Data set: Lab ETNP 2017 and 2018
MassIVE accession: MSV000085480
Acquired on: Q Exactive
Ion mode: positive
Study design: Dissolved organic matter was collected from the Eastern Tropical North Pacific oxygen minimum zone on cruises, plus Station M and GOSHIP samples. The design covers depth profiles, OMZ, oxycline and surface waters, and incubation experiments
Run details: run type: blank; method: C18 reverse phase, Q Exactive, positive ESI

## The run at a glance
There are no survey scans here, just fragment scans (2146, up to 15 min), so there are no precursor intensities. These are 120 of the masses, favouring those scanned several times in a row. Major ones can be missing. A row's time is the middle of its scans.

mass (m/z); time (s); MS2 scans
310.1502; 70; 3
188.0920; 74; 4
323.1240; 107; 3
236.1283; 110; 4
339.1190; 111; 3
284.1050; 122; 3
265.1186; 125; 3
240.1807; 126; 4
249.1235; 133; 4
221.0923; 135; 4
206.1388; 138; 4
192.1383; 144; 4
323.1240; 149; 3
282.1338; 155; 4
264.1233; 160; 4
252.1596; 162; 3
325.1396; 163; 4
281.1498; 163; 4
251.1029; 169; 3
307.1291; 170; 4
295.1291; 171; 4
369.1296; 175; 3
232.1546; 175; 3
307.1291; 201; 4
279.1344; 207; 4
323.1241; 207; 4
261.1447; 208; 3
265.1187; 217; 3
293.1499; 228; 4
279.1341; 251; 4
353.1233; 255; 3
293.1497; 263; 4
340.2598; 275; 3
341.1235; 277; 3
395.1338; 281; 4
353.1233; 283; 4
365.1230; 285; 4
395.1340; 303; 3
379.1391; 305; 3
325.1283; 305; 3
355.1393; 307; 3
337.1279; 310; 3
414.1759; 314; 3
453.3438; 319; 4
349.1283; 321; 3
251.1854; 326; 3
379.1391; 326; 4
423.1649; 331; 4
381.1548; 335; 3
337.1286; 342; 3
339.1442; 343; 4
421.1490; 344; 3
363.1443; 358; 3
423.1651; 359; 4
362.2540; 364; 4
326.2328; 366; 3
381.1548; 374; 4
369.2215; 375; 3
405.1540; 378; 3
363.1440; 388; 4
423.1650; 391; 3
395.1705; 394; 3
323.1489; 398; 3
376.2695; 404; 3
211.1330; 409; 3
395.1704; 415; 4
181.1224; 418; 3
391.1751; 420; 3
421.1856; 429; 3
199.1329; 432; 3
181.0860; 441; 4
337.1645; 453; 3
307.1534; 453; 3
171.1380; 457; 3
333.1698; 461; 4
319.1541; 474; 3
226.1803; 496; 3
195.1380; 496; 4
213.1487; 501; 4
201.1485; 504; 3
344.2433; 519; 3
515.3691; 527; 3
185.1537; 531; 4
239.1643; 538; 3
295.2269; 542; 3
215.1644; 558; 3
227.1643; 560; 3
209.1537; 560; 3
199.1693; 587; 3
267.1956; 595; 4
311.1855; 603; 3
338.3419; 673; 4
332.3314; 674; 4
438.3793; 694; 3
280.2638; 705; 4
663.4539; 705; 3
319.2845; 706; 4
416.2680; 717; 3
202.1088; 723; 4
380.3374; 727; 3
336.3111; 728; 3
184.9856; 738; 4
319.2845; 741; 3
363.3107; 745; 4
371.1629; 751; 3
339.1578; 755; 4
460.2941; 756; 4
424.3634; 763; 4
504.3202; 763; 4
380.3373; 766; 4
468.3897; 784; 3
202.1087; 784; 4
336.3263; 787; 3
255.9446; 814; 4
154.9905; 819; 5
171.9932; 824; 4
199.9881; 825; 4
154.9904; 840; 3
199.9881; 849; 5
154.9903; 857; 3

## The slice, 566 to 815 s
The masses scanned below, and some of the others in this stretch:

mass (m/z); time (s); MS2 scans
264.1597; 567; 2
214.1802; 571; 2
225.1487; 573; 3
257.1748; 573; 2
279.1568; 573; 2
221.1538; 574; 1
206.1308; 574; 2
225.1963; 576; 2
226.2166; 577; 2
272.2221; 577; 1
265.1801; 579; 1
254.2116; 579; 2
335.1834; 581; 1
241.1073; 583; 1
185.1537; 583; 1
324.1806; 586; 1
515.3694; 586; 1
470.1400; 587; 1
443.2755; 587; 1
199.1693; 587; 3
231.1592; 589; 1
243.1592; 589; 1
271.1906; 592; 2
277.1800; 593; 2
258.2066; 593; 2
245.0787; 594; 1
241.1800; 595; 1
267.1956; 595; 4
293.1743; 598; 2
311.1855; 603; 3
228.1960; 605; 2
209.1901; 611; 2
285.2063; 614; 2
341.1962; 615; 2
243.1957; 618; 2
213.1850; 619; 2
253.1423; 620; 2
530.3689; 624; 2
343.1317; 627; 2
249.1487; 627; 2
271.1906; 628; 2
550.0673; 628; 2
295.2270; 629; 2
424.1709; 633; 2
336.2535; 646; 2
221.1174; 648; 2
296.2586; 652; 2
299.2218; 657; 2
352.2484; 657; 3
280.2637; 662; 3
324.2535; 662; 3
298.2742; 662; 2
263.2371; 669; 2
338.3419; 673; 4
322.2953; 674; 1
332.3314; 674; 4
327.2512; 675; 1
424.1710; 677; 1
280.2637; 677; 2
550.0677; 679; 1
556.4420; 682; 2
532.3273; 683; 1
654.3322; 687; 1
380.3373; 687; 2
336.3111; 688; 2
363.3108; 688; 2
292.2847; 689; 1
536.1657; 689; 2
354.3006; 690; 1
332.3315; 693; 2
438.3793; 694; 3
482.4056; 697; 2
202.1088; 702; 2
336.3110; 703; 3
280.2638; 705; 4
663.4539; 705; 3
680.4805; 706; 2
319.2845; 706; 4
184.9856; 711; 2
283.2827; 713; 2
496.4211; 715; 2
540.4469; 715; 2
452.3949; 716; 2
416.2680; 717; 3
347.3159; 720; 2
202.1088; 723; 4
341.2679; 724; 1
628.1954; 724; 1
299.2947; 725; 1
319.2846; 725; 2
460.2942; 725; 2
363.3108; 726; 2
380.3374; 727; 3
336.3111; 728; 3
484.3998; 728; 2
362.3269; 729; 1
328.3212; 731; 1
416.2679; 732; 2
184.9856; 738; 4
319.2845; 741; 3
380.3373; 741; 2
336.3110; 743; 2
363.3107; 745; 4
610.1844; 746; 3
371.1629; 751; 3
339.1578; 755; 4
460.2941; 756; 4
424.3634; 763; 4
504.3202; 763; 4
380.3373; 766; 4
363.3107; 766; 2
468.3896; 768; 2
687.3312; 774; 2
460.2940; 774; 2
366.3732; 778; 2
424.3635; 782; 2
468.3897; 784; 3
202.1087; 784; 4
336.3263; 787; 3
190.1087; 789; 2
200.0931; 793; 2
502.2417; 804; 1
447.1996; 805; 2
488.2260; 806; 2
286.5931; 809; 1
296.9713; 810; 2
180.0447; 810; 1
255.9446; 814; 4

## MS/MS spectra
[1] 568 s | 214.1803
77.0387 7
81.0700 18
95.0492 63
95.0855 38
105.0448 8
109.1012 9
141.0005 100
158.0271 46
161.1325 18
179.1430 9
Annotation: Ion formula C12H24NO2+; adduct and structure open. Much of the strong signal is not assigned to this ion.

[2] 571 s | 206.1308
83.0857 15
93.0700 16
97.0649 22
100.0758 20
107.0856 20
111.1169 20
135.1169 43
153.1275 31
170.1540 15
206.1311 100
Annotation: Best ion formula, uncertain: C10H21ClNO+. (p = 0.80).
Peak assignments:
m/z 206.1311 precursor
m/z 170.1540 C10H20NO+ (HCl lost)
m/z 111.1169 C8H15+ (C2H6ClNO lost)
m/z 107.0856 C8H11+
m/z 100.0758 C5H10NO+ (C5H11Cl lost)
m/z 97.0649 C6H9O+
m/z 93.0700 C7H9+
m/z 83.0857 C6H11+ (C4H10ClNO lost)

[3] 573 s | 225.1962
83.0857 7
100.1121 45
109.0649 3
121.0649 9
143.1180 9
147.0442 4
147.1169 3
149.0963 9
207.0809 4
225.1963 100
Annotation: [M+H]+ of C13H24N2O; best candidate, uncertain: Dicyclohexylurea, O=C(NC1CCCCC1)NC1CCCCC1. (p = 0.69).
Peak assignments:
m/z 225.1963 precursor
m/z 147.1169 C11H15+
m/z 143.1180 C7H15N2O+ (C6H10 lost)
m/z 121.0649 C8H9O+
m/z 109.0649 C7H9O+ (C6H16N2 lost)
m/z 100.1121 C6H14N+ (C7H11NO lost)
m/z 83.0857 C6H11+ (C7H14N2O lost)
Possible structures for C13H24N2O [M+H]+ (probability):
Dicyclohexylurea, O=C(NC1CCCCC1)NC1CCCCC1, p=69%
not listed, p=31%

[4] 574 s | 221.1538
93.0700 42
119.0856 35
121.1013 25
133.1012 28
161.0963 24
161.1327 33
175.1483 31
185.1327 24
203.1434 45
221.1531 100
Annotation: Ion formula C14H21O2+; adduct and structure open. (p = 1.00).
Peak assignments:
m/z 221.1531 precursor
m/z 203.1434 C14H19O+ (H2O lost)
m/z 185.1327 C14H17+ (2 H2O lost)
m/z 175.1483 C13H19+ (CH2O2 lost)
m/z 161.1327 C12H17+ (C2H4O2 lost)
m/z 161.0963 C11H13O+ (C3H8O lost)
m/z 133.1012 C10H13+ (C4H8O2 lost)
m/z 121.1013 C9H13+ (C5H8O2 lost)
m/z 119.0856 C9H11+ (C5H10O2 lost)
m/z 93.0700 C7H9+ (C7H12O2 lost)

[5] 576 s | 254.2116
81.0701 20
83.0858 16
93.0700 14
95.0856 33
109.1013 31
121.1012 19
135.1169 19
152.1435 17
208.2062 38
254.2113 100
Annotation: Ion formula C15H28NO2+; adduct and structure open. (p = 0.99).
Peak assignments:
m/z 254.2113 precursor
m/z 208.2062 C14H26N+ (CH2O2 lost)
m/z 152.1435 C10H18N+ (C5H10O2 lost)
m/z 135.1169 C10H15+ (C5H13NO2 lost)
m/z 121.1012 C9H13+ (C6H15NO2 lost)
m/z 109.1013 C8H13+ (C7H15NO2 lost)
m/z 95.0856 C7H11+ (C8H17NO2 lost)
m/z 93.0700 C7H9+ (C8H19NO2 lost)
m/z 83.0858 C6H11+ (C9H17NO2 lost)
m/z 81.0701 C6H9+ (C9H19NO2 lost)

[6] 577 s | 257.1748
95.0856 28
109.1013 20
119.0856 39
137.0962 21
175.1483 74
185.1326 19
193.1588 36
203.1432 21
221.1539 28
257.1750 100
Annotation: A weak lead: FA 14:2;O2, C14H24O4, [M+H]+. (p = 0.66).
Peak assignments:
m/z 257.1750 precursor
m/z 221.1539 C14H21O2+ (2 H2O lost)
m/z 203.1432 C14H19O+ (3 H2O lost)
m/z 193.1588 C13H21O+ (CH2O2 + H2O lost)
m/z 185.1326 C14H17+
m/z 175.1483 C13H19+
m/z 137.0962 C9H13O+ (C5H12O3 lost)
m/z 119.0856 C9H11+
m/z 109.1013 C8H13+ (C6H12O4 lost)
m/z 95.0856 C7H11+ (C7H14O4 lost)

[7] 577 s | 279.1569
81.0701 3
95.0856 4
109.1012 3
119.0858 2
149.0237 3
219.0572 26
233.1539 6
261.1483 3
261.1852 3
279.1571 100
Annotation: Ion formula C14H24NaO4+; adduct and structure open. Another ion of the same compound would help confirm this.

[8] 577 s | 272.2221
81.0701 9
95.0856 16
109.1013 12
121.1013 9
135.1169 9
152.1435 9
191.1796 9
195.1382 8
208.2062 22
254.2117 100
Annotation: C15H30NO3+; most likely C15H29NO3 as [M+H]+. No structure assigned. (p = 0.98).
Peak assignments:
m/z 254.2117 C15H28NO2+ (H2O lost)
m/z 208.2062 C14H26N+ (CH2O2 + H2O lost)
m/z 195.1382 C12H19O2+
m/z 191.1796 C14H23+
m/z 152.1435 C10H18N+ (C5H12O3 lost)
m/z 135.1169 C10H15+
m/z 121.1013 C9H13+
m/z 109.1013 C8H13+ (C7H17NO3 lost)
m/z 95.0856 C7H11+ (C8H19NO3 lost)
m/z 81.0701 C6H9+ (C9H21NO3 lost)
Possible structures for C15H29NO3 [M+H]+ (probability):
15-amino-15-oxopentadecanoic acid, NC(=O)CCCCCCCCCCCCCC(=O)O (in silico), p=16%
not listed, p=84%

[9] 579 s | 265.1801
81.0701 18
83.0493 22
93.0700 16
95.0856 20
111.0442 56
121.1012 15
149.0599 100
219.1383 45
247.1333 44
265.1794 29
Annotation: Ion formula C16H25O3+; adduct and structure open. (p = 0.99).
Peak assignments:
m/z 265.1794 precursor
m/z 219.1383 C14H19O2+ (C2H6O lost)
m/z 149.0599 C9H9O2+ (C7H16O lost)
m/z 121.1012 C9H13+ (C7H12O3 lost)
m/z 111.0442 C6H7O2+ (C10H18O lost)
m/z 95.0856 C7H11+ (C9H14O3 lost)
m/z 93.0700 C7H9+ (C9H16O3 lost)
m/z 83.0493 C5H7O+ (C11H18O2 lost)
m/z 81.0701 C6H9+ (C10H16O3 lost)

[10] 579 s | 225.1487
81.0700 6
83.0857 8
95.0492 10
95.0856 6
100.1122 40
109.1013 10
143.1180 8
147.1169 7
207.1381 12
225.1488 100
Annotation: C13H21O3+; most likely C13H20O3 as [M+H]+. No structure assigned. (p = 0.77).
Peak assignments:
m/z 225.1488 precursor
m/z 207.1381 C13H19O2+ (H2O lost)
m/z 147.1169 C11H15+ (C2H6O3 lost)
m/z 109.1013 C8H13+ (C5H8O3 lost)
m/z 95.0856 C7H11+ (C6H10O3 lost)
m/z 95.0492 C6H7O+ (C7H14O2 lost)
m/z 83.0857 C6H11+ (C7H10O3 lost)
m/z 81.0700 C6H9+ (C7H12O3 lost)

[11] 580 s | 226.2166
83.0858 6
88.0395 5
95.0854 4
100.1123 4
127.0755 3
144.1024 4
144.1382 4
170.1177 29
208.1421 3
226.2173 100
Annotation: Best ion formula, uncertain: C14H28NO+. Another ion of the same compound would help confirm this.

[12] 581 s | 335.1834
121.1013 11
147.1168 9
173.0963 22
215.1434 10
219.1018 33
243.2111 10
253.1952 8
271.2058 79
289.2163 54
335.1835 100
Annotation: Best ion formula, uncertain: C17H28NaO5+. This scan alone may not settle the call.

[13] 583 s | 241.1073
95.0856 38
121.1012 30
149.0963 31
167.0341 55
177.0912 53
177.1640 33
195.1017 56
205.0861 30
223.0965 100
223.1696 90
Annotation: C12H17O5+; most likely C12H16O5 as [M+H]+. No structure assigned. (p = 0.87).
Peak assignments:
m/z 223.0965 C12H15O4+ (H2O lost)
m/z 205.0861 C12H13O3+ (2 H2O lost)
m/z 195.1017 C11H15O3+ (CH2O2 lost)
m/z 177.0912 C11H13O2+ (CH2O2 + H2O lost)
m/z 167.0341 C8H7O4+ (C4H10O lost)
m/z 149.0963 C10H13O+ (C2H4O4 lost)
m/z 121.1012 C9H13+ (C3H4O5 lost)
m/z 95.0856 C7H11+ (C5H6O5 lost)

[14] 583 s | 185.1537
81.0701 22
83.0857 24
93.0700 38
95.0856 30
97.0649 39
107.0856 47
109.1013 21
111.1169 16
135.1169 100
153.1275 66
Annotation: C11H21O2+; most likely C11H20O2 as [M+H]+. No structure assigned. (p = 0.86).
Peak assignments:
m/z 153.1275 C10H17O+ (CH4O lost)
m/z 135.1169 C10H15+
m/z 111.1169 C8H15+ (C3H6O2 lost)
m/z 109.1013 C8H13+ (C3H8O2 lost)
m/z 107.0856 C8H11+
m/z 97.0649 C6H9O+ (C5H12O lost)
m/z 95.0856 C7H11+ (C4H10O2 lost)
m/z 93.0700 C7H9+
m/z 83.0857 C6H11+ (C5H10O2 lost)
m/z 81.0701 C6H9+ (C5H12O2 lost)

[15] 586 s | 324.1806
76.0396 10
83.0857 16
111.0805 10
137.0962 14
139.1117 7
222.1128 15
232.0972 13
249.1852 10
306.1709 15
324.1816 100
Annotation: C17H26NO5+; most likely C17H25NO5 as [M+H]+. No structure assigned. (p = 0.71).
Peak assignments:
m/z 324.1816 precursor
m/z 306.1709 C17H24NO4+ (H2O lost)
m/z 249.1852 C16H25O2+ (CHNO3 lost)
m/z 222.1128 C12H16NO3+ (C5H10O2 lost)
m/z 139.1117 C9H15O+ (C8H11NO4 lost)
m/z 137.0962 C9H13O+ (C8H13NO4 lost)
m/z 111.0805 C7H11O+
m/z 83.0857 C6H11+
m/z 76.0396 C2H6NO2+

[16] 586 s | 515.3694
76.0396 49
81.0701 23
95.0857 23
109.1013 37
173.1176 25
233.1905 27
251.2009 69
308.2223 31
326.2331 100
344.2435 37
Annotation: C27H51N2O7+; most likely C27H47NO7 as [M+NH4]+. No structure assigned. (p = 0.86). Class: Carboxylic acids and derivatives.
Peak assignments:
m/z 344.2435 C18H34NO5+ (C9H17NO2 lost)
m/z 326.2331 C18H32NO4+ (C9H19NO3 lost)
m/z 308.2223 C18H30NO3+
m/z 251.2009 C16H27O2+
m/z 233.1905 C16H25O+
m/z 173.1176 C9H17O3+
m/z 109.1013 C8H13+
m/z 95.0857 C7H11+
m/z 81.0701 C6H9+
m/z 76.0396 C2H6NO2+

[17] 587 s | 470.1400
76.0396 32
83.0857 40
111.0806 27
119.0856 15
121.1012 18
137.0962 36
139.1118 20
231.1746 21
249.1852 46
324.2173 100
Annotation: By mass alone: 139.1118 C9H15O+, 137.0962 C9H13O+, 121.1012 C9H13+, 119.0856 C9H11+, 111.0806 C7H11O+, 83.0857 C6H11+, 76.0396 C2H6NO2+.

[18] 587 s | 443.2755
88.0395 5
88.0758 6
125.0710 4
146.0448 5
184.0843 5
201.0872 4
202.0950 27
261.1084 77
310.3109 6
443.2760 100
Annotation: Formula candidates: C22H39N2O7+ 0.63. The first would be C22H38N2O7 as [M+H]+. Assuming C22H39N2O7+: peaks explained: 261.1084 C10H17N2O6+, 201.0872 C8H13N2O4+, 146.0448 C5H8NO4+, 125.0710 C6H9N2O+, 88.0758 C4H10NO+, 88.0395 C3H6NO2+.

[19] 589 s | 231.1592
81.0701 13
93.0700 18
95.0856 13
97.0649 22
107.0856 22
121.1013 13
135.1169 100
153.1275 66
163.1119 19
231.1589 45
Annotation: Tentatively 11-methoxy-11-oxoundecanoic acid, COC(=O)CCCCCCCCCC(=O)O or a related isomer (C12H22O4, [M+H]+). (p = 0.51).
Peak assignments:
m/z 231.1589 precursor
m/z 163.1119 C11H15O+
m/z 153.1275 C10H17O+ (C2H6O3 lost)
m/z 135.1169 C10H15+
m/z 121.1013 C9H13+
m/z 107.0856 C8H11+
m/z 97.0649 C6H9O+ (C6H14O3 lost)
m/z 95.0856 C7H11+ (C5H12O4 lost)
m/z 93.0700 C7H9+
m/z 81.0701 C6H9+ (C6H14O4 lost)
Possible structures for C12H22O4 [M+H]+ (probability):
11-methoxy-11-oxoundecanoic acid, COC(=O)CCCCCCCCCC(=O)O, p=14%
Dodecanedioic acid, O=C(O)CCCCCCCCCCC(=O)O, p=13%
not listed, p=73%

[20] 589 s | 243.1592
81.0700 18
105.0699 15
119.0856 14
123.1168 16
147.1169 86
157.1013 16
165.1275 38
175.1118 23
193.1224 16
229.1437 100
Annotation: A weak lead: FA 12:2;O2 methyl ester, C13H22O4, [M+H]+. (p = 0.55).
Peak assignments:
m/z 229.1437 C12H21O4+ (CH2 lost)
m/z 193.1224 C12H17O2+
m/z 175.1118 C12H15O+
m/z 165.1275 C11H17O+ (C2H6O3 lost)
m/z 157.1013 C12H13+
m/z 147.1169 C11H15+
m/z 123.1168 C9H15+ (C4H8O4 lost)
m/z 119.0856 C9H11+
m/z 105.0699 C8H9+
m/z 81.0700 C6H9+ (C7H14O4 lost)

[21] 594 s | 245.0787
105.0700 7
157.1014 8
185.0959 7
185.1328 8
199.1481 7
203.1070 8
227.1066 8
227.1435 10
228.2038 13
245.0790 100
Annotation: Best ion formula, uncertain: C12H14NaO4+.

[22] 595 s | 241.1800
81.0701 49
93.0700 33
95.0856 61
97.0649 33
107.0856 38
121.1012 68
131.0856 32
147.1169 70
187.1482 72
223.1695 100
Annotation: A weak lead: FA 14:2;O, C14H24O3, [M+H]+. (p = 0.51).
Peak assignments:
m/z 223.1695 C14H23O2+ (H2O lost)
m/z 187.1482 C14H19+ (3 H2O lost)
m/z 147.1169 C11H15+
m/z 131.0856 C10H11+
m/z 121.1012 C9H13+ (C5H12O3 lost)
m/z 107.0856 C8H11+ (C6H14O3 lost)
m/z 97.0649 C6H9O+ (C8H16O2 lost)
m/z 95.0856 C7H11+ (C7H14O3 lost)
m/z 93.0700 C7H9+ (C7H16O3 lost)
m/z 81.0701 C6H9+ (C8H16O3 lost)

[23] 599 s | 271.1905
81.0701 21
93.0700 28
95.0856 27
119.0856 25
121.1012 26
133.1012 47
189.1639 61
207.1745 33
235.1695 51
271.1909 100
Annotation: C15H27O4+; most likely C15H26O4 as [M+H]+. No structure assigned. (p = 0.86). Class: Fatty Acyls.
Peak assignments:
m/z 271.1909 precursor
m/z 235.1695 C15H23O2+ (2 H2O lost)
m/z 207.1745 C14H23O+ (CH2O2 + H2O lost)
m/z 189.1639 C14H21+
m/z 133.1012 C10H13+
m/z 121.1012 C9H13+ (C6H14O4 lost)
m/z 119.0856 C9H11+
m/z 95.0856 C7H11+ (C8H16O4 lost)
m/z 93.0700 C7H9+ (C8H18O4 lost)
m/z 81.0701 C6H9+ (C9H18O4 lost)

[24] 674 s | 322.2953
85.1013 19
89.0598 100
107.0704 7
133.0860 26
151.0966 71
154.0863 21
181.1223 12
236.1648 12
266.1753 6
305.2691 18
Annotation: Tentatively 2-[2-(2-undecoxyethoxy)ethoxy]ethanol, CCCCCCCCCCCOCCOCCOCCO or a related isomer (C17H36O4, [M+NH4]+). (p = 0.52). Class: Organooxygen compounds.
Peak assignments:
m/z 305.2691 C17H37O4+ (NH3 lost)
m/z 151.0966 C6H15O4+ (C11H25N lost)
m/z 107.0704 C4H11O3+
m/z 85.1013 C6H13+
Possible structures for C17H36O4 [M+NH4]+ (probability):
2-[2-(2-undecoxyethoxy)ethoxy]ethanol, CCCCCCCCCCCOCCOCCOCCO, p=31%
2-[2-[2-(9-methyldecoxy)ethoxy]ethoxy]ethanol, CC(C)CCCCCCCCOCCOCCOCCO, p=7%
2-[2-[2-(8-methyldecoxy)ethoxy]ethoxy]ethanol, CCC(C)CCCCCCCOCCOCCOCCO, p=5%
not listed, p=57%

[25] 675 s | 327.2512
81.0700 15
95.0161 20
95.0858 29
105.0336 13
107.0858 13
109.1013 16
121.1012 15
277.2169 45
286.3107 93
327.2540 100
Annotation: Elutes with scan 24, and the two masses fit one molecule, C17H36O4, as [M+NH4]+ there and [M+Na]+ here. From this scan alone: By mass alone: 121.1012 C9H13+, 109.1013 C8H13+, 107.0858 C8H11+, 95.0858 C7H11+, 81.0700 C6H9+.

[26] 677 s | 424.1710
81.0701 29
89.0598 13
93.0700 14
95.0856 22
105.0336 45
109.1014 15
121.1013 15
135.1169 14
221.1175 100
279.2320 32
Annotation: By mass alone: 135.1169 C10H15+, 121.1013 C9H13+, 109.1014 C8H13+, 95.0856 C7H11+, 93.0700 C7H9+, 89.0598 C4H9O2+, 81.0701 C6H9+.

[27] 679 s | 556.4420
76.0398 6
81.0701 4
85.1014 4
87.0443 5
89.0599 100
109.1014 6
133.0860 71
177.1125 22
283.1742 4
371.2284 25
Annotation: Likely Octaethylene glycol monododecyl ether, CCCCCCCCCCCCOCCOCCOCCOCCOCCOCCOCCOCCO or a close isomer (C28H58O9, [M+NH4]+). (p = 0.72).
Peak assignments:
m/z 371.2284 C16H35O9+ (C12H27N lost)
m/z 177.1125 C8H17O4+
m/z 133.0860 C6H13O3+
m/z 109.1014 C8H13+
m/z 89.0599 C4H9O2+
m/z 87.0443 C4H7O2+

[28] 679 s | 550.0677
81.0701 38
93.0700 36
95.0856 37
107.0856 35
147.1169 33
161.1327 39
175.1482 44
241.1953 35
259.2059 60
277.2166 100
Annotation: By mass alone: 161.1327 C12H17+, 147.1169 C11H15+, 107.0856 C8H11+, 95.0856 C7H11+, 93.0700 C7H9+, 81.0701 C6H9+.

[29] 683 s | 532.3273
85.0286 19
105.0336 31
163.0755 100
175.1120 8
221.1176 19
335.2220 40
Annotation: C30H46NO7+; most likely C30H42O7 as [M+NH4]+. No structure assigned. (p = 0.78).
Peak assignments:
m/z 335.2220 C20H31O4+ (C10H15NO3 lost)
m/z 221.1176 C13H17O3+
m/z 175.1120 C12H15O+
m/z 163.0755 C10H11O2+
m/z 105.0336 C7H5O+
m/z 85.0286 C4H5O2+

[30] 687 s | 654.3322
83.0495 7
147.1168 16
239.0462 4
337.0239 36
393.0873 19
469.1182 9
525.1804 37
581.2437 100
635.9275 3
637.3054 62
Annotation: [M+NH4]+ of C33H50O8P2; best candidate, uncertain: CC(C)(C)c1ccc(OP2(=O)OCC3(CO2)COP(=O)(Oc2ccc(C(C)(C)C)cc2C(C)(C)C)OC3)c(C(C)(C)C)c1. (p = 0.66). Class: Organic phosphoric acids and derivatives.
Peak assignments:
m/z 637.3054 C33H51O8P2+ (NH3 lost)
m/z 581.2437 C29H43O8P2+ (C4H11N lost)
m/z 525.1804 C25H35O8P2+ (C8H19N lost)
m/z 469.1182 C21H27O8P2+ (C12H27N lost)
m/z 393.0873 C15H23O8P2+
m/z 337.0239 C11H15O8P2+
m/z 239.0462 C11H12O4P+
m/z 147.1168 C11H15+
m/z 83.0495 C5H7O+
Possible structures for C33H50O8P2 [M+NH4]+ (probability):
CC(C)(C)c1ccc(OP2(=O)OCC3(CO2)COP(=O)(Oc2ccc(C(C)(C)C)cc2C(C)(C)C)OC3)c(C(C)(C)C)c1, p=66%
not listed, p=34%

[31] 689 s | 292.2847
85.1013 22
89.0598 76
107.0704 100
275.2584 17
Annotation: C16H38NO3+; most likely C16H34O3 as [M+NH4]+. No structure assigned. (p = 0.70). Class: Organooxygen compounds.
Peak assignments:
m/z 275.2584 C16H35O3+ (NH3 lost)
m/z 107.0704 C4H11O3+ (C12H27N lost)
m/z 85.1013 C6H13+
Possible structures for C16H34O3 [M+NH4]+ (probability):
2-(2-dodecoxyethoxy)ethanol, CCCCCCCCCCCCOCCOCCO, p=33%
2-[2-(10-methylundecoxy)ethoxy]ethanol, CC(C)CCCCCCCCCOCCOCCO, p=4%
2-[2-(9-methylundecoxy)ethoxy]ethanol, CCC(C)CCCCCCCCOCCOCCO, p=3%
not listed, p=60%

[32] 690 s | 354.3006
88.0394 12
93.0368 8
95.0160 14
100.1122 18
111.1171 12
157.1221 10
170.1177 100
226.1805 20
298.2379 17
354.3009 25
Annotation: C21H40NO3+; most likely C21H39NO3 as [M+H]+. No structure assigned. (p = 0.83).
Peak assignments:
m/z 354.3009 precursor
m/z 298.2379 C17H32NO3+ (C4H8 lost)
m/z 226.1805 C13H24NO2+ (C8H16O lost)
m/z 170.1177 C9H16NO2+ (C12H24O lost)
m/z 157.1221 C9H17O2+ (C12H23NO lost)
m/z 111.1171 C8H15+
m/z 100.1122 C6H14N+
m/z 88.0394 C3H6NO2+

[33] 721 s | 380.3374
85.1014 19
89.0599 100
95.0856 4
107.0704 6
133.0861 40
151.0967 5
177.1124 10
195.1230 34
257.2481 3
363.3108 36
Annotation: Likely 3,6,9,12-Tetraoxatetracosan-1-ol, CCCCCCCCCCCCOCCOCCOCCOCCO or a close isomer (C20H42O5, [M+NH4]+). (p = 0.83).
Peak assignments:
m/z 363.3108 C20H43O5+ (NH3 lost)
m/z 195.1230 C8H19O5+ (C12H27N lost)
m/z 151.0967 C6H15O4+
m/z 107.0704 C4H11O3+
m/z 85.1014 C6H13+

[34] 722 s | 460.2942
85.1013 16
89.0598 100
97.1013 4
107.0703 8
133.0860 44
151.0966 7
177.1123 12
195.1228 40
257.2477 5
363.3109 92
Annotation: Likely CCCCCCCCCCCCOCCOCCOCCOCCOS(=O)(=O)O or a close isomer (C20H42O8S, [M+NH4]+). (p = 0.75). Class: Organic sulfuric acids and derivatives.
Peak assignments:
m/z 363.3109 C20H43O5+ (H3NO3S lost)
m/z 257.2477 C16H33O2+
m/z 195.1228 C8H19O5+
m/z 177.1123 C8H17O4+
m/z 151.0966 C6H15O4+
m/z 133.0860 C6H13O3+
m/z 107.0703 C4H11O3+
m/z 89.0598 C4H9O2+
m/z 85.1013 C6H13+

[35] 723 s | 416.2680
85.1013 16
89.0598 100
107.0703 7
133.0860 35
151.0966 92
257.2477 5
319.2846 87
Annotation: Likely 2-[2-(2-dodecoxyethoxy)ethoxy]ethyl hydrogen sulfate, CCCCCCCCCCCCOCCOCCOCCOS(=O)(=O)O or a close isomer (C18H38O7S, [M+NH4]+). (p = 0.70). Class: Organic sulfuric acids and derivatives.
Peak assignments:
m/z 319.2846 C18H39O4+ (H3NO3S lost)
m/z 257.2477 C16H33O2+
m/z 151.0966 C6H15O4+
m/z 133.0860 C6H13O3+
m/z 107.0703 C4H11O3+
m/z 89.0598 C4H9O2+
m/z 85.1013 C6H13+

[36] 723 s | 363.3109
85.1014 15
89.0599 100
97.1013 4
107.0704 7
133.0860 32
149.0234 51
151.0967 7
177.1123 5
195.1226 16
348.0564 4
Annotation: Comes out with scan 33, and together they fit one molecule, C20H42O5, as [M+NH4]+ there and [M+H]+ here. Tentatively 3,6,9,12-Tetraoxatetracosan-1-ol, CCCCCCCCCCCCOCCOCCOCCOCCO or a related isomer (C20H42O5, [M+H]+). (p = 0.56).
Peak assignments:
m/z 195.1226 C8H19O5+ (C12H24 lost)
m/z 151.0967 C6H15O4+
m/z 107.0704 C4H11O3+
m/z 85.1014 C6H13+
Possible structures for C20H42O5 [M+H]+ (probability):
3,6,9,12-Tetraoxatetracosan-1-ol, CCCCCCCCCCCCOCCOCCOCCOCCO, p=29%
2-[2-[2-[2-(3-methylundecoxy)ethoxy]ethoxy]ethoxy]ethanol, CCCCCCCCC(C)CCOCCOCCOCCOCCO, p=3%
not listed, p=68%

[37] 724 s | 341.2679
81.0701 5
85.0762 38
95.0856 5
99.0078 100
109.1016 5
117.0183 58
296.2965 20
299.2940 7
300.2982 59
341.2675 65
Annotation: Best ion formula, uncertain: C20H37O4+. May be an in-source fragment. (p = 0.64).
Peak assignments:
m/z 341.2675 precursor
m/z 117.0183 C4H5O4+
m/z 109.1016 C8H13+
m/z 99.0078 C4H3O3+
m/z 95.0856 C7H11+
m/z 81.0701 C6H9+

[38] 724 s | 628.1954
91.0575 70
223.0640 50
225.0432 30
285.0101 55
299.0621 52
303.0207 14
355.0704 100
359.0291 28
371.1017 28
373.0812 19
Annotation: Reads as siloxane background ion. (p = 0.95)

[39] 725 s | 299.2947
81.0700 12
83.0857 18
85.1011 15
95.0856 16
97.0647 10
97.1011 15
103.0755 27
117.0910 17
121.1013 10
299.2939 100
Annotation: Tentatively Methyl stearate, CCCCCCCCCCCCCCCCCC(=O)OC or a related isomer (C19H38O2, [M+H]+). (p = 0.51).
Peak assignments:
m/z 299.2939 precursor
m/z 121.1013 C9H13+
m/z 117.0910 C6H13O2+ (C13H26 lost)
m/z 103.0755 C5H11O2+ (C14H28 lost)
m/z 97.1011 C7H13+
m/z 97.0647 C6H9O+
m/z 95.0856 C7H11+
m/z 85.1011 C6H13+
m/z 83.0857 C6H11+
m/z 81.0700 C6H9+
Possible structures for C19H38O2 [M+H]+ (probability):
Methyl stearate, CCCCCCCCCCCCCCCCCC(=O)OC, p=44%
not listed, p=56%

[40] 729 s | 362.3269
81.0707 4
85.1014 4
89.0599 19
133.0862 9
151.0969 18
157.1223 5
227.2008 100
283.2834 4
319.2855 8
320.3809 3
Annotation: C20H44NO4+; most likely C20H40O4 as [M+NH4]+. No structure assigned. Much of the strong signal is not assigned to this ion.

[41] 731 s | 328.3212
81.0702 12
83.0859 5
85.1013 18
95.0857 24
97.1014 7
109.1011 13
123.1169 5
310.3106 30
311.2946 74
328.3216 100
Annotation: Likely NAE 18:0, CCCCCCCCCCCCCCCCCC(=O)NCCO or a close isomer (C20H41NO2, [M+H]+). (p = 0.82). Class: Organonitrogen compounds.
Peak assignments:
m/z 328.3216 precursor
m/z 311.2946 C20H39O2+ (NH3 lost)
m/z 310.3106 C20H40NO+ (H2O lost)
m/z 123.1169 C9H15+
m/z 109.1011 C8H13+
m/z 97.1014 C7H13+
m/z 95.0857 C7H11+
m/z 85.1013 C6H13+
m/z 83.0859 C6H11+
m/z 81.0702 C6H9+

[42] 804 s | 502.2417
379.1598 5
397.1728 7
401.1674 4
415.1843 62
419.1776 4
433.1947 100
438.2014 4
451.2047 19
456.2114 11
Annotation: Formula candidates: C20H41NO11P+ 0.30.

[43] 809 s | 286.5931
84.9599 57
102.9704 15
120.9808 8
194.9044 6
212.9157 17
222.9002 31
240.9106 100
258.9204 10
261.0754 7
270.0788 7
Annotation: Reads as inorganic or metal-containing ion. (p = 0.80)

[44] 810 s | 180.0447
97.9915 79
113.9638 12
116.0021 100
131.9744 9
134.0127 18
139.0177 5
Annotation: Reads as calcium adduct ion (CaC6H10N3O+). (p = 0.79)

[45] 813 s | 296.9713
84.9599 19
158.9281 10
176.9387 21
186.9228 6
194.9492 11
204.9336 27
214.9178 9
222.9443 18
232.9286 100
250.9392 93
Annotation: Reads as inorganic or metal-containing ion. (p = 0.80)

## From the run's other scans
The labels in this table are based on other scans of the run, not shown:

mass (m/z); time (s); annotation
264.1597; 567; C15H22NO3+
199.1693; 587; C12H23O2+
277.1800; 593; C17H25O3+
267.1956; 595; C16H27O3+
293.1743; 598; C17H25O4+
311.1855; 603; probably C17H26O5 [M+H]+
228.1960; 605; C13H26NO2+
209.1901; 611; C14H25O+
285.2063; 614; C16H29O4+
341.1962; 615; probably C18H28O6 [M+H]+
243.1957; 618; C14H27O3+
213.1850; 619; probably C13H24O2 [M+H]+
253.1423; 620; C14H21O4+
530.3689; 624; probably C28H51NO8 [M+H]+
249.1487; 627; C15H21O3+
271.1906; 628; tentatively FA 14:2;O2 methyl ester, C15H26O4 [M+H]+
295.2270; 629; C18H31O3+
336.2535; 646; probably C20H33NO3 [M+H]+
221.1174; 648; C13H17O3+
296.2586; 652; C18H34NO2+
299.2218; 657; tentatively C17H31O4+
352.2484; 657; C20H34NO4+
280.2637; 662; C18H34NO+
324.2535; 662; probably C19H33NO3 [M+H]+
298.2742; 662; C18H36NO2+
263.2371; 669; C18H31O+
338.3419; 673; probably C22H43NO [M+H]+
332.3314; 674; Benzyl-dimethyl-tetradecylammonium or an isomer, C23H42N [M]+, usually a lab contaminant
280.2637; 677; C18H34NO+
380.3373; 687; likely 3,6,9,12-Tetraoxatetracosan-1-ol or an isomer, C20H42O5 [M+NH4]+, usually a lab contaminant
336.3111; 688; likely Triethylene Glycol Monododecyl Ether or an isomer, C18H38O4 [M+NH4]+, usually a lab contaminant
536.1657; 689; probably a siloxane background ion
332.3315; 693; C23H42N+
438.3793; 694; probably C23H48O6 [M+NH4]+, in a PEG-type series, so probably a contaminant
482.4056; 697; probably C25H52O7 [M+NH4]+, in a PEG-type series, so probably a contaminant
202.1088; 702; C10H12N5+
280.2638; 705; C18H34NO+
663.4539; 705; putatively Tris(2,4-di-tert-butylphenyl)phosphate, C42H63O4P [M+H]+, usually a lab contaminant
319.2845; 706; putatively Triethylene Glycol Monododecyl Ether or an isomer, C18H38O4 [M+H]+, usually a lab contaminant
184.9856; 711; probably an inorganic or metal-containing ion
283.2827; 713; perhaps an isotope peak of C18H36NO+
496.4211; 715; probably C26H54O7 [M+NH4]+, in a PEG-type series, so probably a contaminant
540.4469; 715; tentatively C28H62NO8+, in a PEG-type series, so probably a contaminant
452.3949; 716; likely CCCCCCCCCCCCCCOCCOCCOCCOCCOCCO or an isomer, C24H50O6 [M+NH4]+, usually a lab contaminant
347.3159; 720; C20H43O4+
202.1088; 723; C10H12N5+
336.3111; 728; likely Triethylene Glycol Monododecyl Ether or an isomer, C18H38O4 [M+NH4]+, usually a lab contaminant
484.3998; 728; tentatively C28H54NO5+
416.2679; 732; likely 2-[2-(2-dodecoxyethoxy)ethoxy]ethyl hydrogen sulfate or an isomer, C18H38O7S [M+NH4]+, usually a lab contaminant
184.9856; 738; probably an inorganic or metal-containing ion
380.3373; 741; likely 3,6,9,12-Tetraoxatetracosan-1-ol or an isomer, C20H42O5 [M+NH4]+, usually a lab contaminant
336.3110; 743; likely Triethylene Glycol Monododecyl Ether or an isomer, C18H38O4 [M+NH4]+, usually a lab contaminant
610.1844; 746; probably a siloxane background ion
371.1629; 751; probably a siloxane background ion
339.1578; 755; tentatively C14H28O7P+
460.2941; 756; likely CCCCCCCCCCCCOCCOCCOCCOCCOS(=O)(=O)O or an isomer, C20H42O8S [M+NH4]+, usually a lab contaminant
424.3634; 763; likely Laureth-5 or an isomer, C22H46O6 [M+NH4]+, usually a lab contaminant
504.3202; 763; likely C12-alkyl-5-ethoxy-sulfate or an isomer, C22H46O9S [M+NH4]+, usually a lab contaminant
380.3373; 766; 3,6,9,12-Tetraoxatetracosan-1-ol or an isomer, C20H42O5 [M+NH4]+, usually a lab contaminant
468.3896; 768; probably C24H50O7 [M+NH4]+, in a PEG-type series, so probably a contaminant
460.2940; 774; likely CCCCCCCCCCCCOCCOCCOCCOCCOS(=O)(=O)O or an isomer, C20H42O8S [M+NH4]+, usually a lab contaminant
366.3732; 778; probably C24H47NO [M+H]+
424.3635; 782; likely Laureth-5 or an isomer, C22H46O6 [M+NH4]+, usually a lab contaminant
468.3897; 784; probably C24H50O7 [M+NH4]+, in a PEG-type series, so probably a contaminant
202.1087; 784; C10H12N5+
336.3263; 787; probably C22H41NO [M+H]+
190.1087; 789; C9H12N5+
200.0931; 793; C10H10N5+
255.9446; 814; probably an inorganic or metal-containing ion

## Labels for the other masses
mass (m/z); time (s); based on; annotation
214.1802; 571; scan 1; probably C12H24NO2+ (the spectrum may be mixed)
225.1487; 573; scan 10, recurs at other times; probably C13H20O3 [M+H]+ (perhaps background, or a peak's tail)
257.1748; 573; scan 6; tentatively FA 14:2;O2, C14H24O4 [M+H]+
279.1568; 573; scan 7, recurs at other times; probably C14H24NaO4+ (perhaps background, or a peak's tail)
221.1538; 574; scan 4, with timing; probably [M+H-2H2O]+ of the molecule that gives 257.1748 (tentatively FA 14:2;O2)
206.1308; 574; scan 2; tentatively C10H21ClNO+
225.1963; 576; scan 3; tentatively Dicyclohexylurea, C13H24N2O [M+H]+, usually a lab contaminant
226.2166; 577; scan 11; tentatively C14H28NO+
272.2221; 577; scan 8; probably C15H29NO3 [M+H]+
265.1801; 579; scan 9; C16H25O3+
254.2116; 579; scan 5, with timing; probably [M+H-H2O]+ of the molecule that gives 272.2221 (C15H29NO3)
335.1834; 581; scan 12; tentatively C17H28NaO5+
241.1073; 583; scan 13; probably C12H16O5 [M+H]+
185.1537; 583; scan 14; probably C11H20O2 [M+H]+
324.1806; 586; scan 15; probably C17H25NO5 [M+H]+
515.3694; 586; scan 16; probably C27H47NO7 [M+NH4]+
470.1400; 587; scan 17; unlabelled
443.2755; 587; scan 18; unlabelled
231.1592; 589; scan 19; tentatively 11-methoxy-11-oxoundecanoic acid or an isomer, C12H22O4 [M+H]+
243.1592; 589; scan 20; tentatively FA 12:2;O2 methyl ester, C13H22O4 [M+H]+
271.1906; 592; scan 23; probably C15H26O4 [M+H]+
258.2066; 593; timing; probably [M+NH4]+ of the molecule that gives 241.1800 (tentatively FA 14:2;O)
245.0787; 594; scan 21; tentatively C12H14NaO4+
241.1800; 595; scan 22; tentatively FA 14:2;O, C14H24O3 [M+H]+
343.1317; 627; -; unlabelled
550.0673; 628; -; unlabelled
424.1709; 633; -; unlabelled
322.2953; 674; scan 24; tentatively 2-[2-(2-undecoxyethoxy)ethoxy]ethanol or an isomer, C17H36O4 [M+NH4]+, usually a lab contaminant
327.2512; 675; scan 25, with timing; probably [M+Na]+ of the molecule that gives 322.2953 (tentatively 2-[2-(2-undecoxyethoxy)ethoxy]ethanol or an isomer), usually a lab contaminant
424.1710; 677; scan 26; unlabelled
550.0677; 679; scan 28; unlabelled
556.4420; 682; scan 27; likely Octaethylene glycol monododecyl ether or an isomer, C28H58O9 [M+NH4]+, usually a lab contaminant
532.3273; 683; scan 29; probably C30H42O7 [M+NH4]+
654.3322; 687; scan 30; tentatively CC(C)(C)c1ccc(OP2(=O)OCC3(CO2)COP(=O)(Oc2ccc(C(C)(C)C)cc2C(C)(C)C)OC3)c(C(C)(C)C)c1, C33H50O8P2 [M+NH4]+, usually a lab contaminant
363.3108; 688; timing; probably [M+H]+ of the molecule that gives 380.3373 (likely 3,6,9,12-Tetraoxatetracosan-1-ol or an isomer), usually a lab contaminant
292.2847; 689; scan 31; probably C16H34O3 [M+NH4]+, in a PEG-type series, so probably a contaminant
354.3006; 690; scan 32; probably C21H39NO3 [M+H]+
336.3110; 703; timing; probably [M+NH4]+ of the molecule that gives 319.2845 (putatively Triethylene Glycol Monododecyl Ether or an isomer), usually a lab contaminant
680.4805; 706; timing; probably [M+NH4]+ of the molecule that gives 663.4539 (putatively Tris(2,4-di-tert-butylphenyl)phosphate), usually a lab contaminant
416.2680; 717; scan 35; likely 2-[2-(2-dodecoxyethoxy)ethoxy]ethyl hydrogen sulfate or an isomer, C18H38O7S [M+NH4]+, usually a lab contaminant
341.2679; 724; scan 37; tentatively C20H37O4+
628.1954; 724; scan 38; probably a siloxane background ion
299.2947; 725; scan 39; tentatively Methyl stearate or an isomer, C19H38O2 [M+H]+
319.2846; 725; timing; probably [M+H]+ of the molecule that gives 336.3111 (likely Triethylene Glycol Monododecyl Ether or an isomer), usually a lab contaminant
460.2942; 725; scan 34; likely CCCCCCCCCCCCOCCOCCOCCOCCOS(=O)(=O)O or an isomer, C20H42O8S [M+NH4]+, usually a lab contaminant
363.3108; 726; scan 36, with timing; probably [M+H]+ of the molecule that gives 380.3374 (likely 3,6,9,12-Tetraoxatetracosan-1-ol or an isomer), usually a lab contaminant
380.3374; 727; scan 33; likely 3,6,9,12-Tetraoxatetracosan-1-ol or an isomer, C20H42O5 [M+NH4]+, usually a lab contaminant
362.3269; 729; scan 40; probably C20H40O4 [M+NH4]+ (the spectrum may be mixed)
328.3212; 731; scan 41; likely NAE 18:0 or an isomer, C20H41NO2 [M+H]+
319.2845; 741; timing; probably [M+H]+ of the molecule that gives 336.3110 (likely Triethylene Glycol Monododecyl Ether or an isomer), usually a lab contaminant
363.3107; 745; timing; probably [M+H]+ of the molecule that gives 380.3373 (likely 3,6,9,12-Tetraoxatetracosan-1-ol or an isomer), usually a lab contaminant
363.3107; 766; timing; probably [M+H]+ of the molecule that gives 380.3373 (3,6,9,12-Tetraoxatetracosan-1-ol or an isomer), usually a lab contaminant
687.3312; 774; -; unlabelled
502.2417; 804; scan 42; unlabelled
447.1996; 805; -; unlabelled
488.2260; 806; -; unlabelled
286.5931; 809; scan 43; probably an inorganic or metal-containing ion
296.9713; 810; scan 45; probably an inorganic or metal-containing ion
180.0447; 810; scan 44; probably a calcium adduct ion

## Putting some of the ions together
- At 573 s, 2 masses probably come from one molecule, tentatively FA 14:2;O2 (C14H24O4): 257.1748 [M+H]+ and 221.1538 [M+H-2H2O]+.
- At 577 s, 2 masses probably come from one molecule, C15H29NO3: 272.2221 [M+H]+ and 254.2116 [M+H-H2O]+.
- At 595 s, 2 masses probably come from one molecule, tentatively FA 14:2;O (C14H24O3): 241.1800 [M+H]+ and 258.2066 [M+NH4]+.
- At 674 s, 2 masses probably come from one molecule, tentatively 2-[2-(2-undecoxyethoxy)ethoxy]ethanol or an isomer (C17H36O4), usually a lab contaminant: 322.2953 [M+NH4]+ and 327.2512 [M+Na]+.
- At 687 s, 2 masses probably come from one molecule, likely 3,6,9,12-Tetraoxatetracosan-1-ol or an isomer (C20H42O5), usually a lab contaminant: 380.3373 [M+NH4]+ and 363.3108 [M+H]+.
- At 705 s, 2 masses probably come from one molecule, putatively Tris(2,4-di-tert-butylphenyl)phosphate (C42H63O4P), usually a lab contaminant: 663.4539 [M+H]+ and 680.4805 [M+NH4]+.
- At 706 s, 2 masses probably come from one molecule, putatively Triethylene Glycol Monododecyl Ether or an isomer (C18H38O4), usually a lab contaminant: 319.2845 [M+H]+ and 336.3110 [M+NH4]+.
- At 727 s, 2 masses probably come from one molecule, likely 3,6,9,12-Tetraoxatetracosan-1-ol or an isomer (C20H42O5), usually a lab contaminant: 380.3374 [M+NH4]+ and 363.3108 [M+H]+.
- At 728 s, 2 masses probably come from one molecule, likely Triethylene Glycol Monododecyl Ether or an isomer (C18H38O4), usually a lab contaminant: 336.3111 [M+NH4]+ and 319.2846 [M+H]+.
- At 741 s, 2 masses probably come from one molecule, likely 3,6,9,12-Tetraoxatetracosan-1-ol or an isomer (C20H42O5), usually a lab contaminant: 380.3373 [M+NH4]+ and 363.3107 [M+H]+.
- At 743 s, 2 masses probably come from one molecule, likely Triethylene Glycol Monododecyl Ether or an isomer (C18H38O4), usually a lab contaminant: 336.3110 [M+NH4]+ and 319.2845 [M+H]+.
- At 766 s, 2 masses probably come from one molecule, 3,6,9,12-Tetraoxatetracosan-1-ol or an isomer (C20H42O5), usually a lab contaminant: 380.3373 [M+NH4]+ and 363.3107 [M+H]+.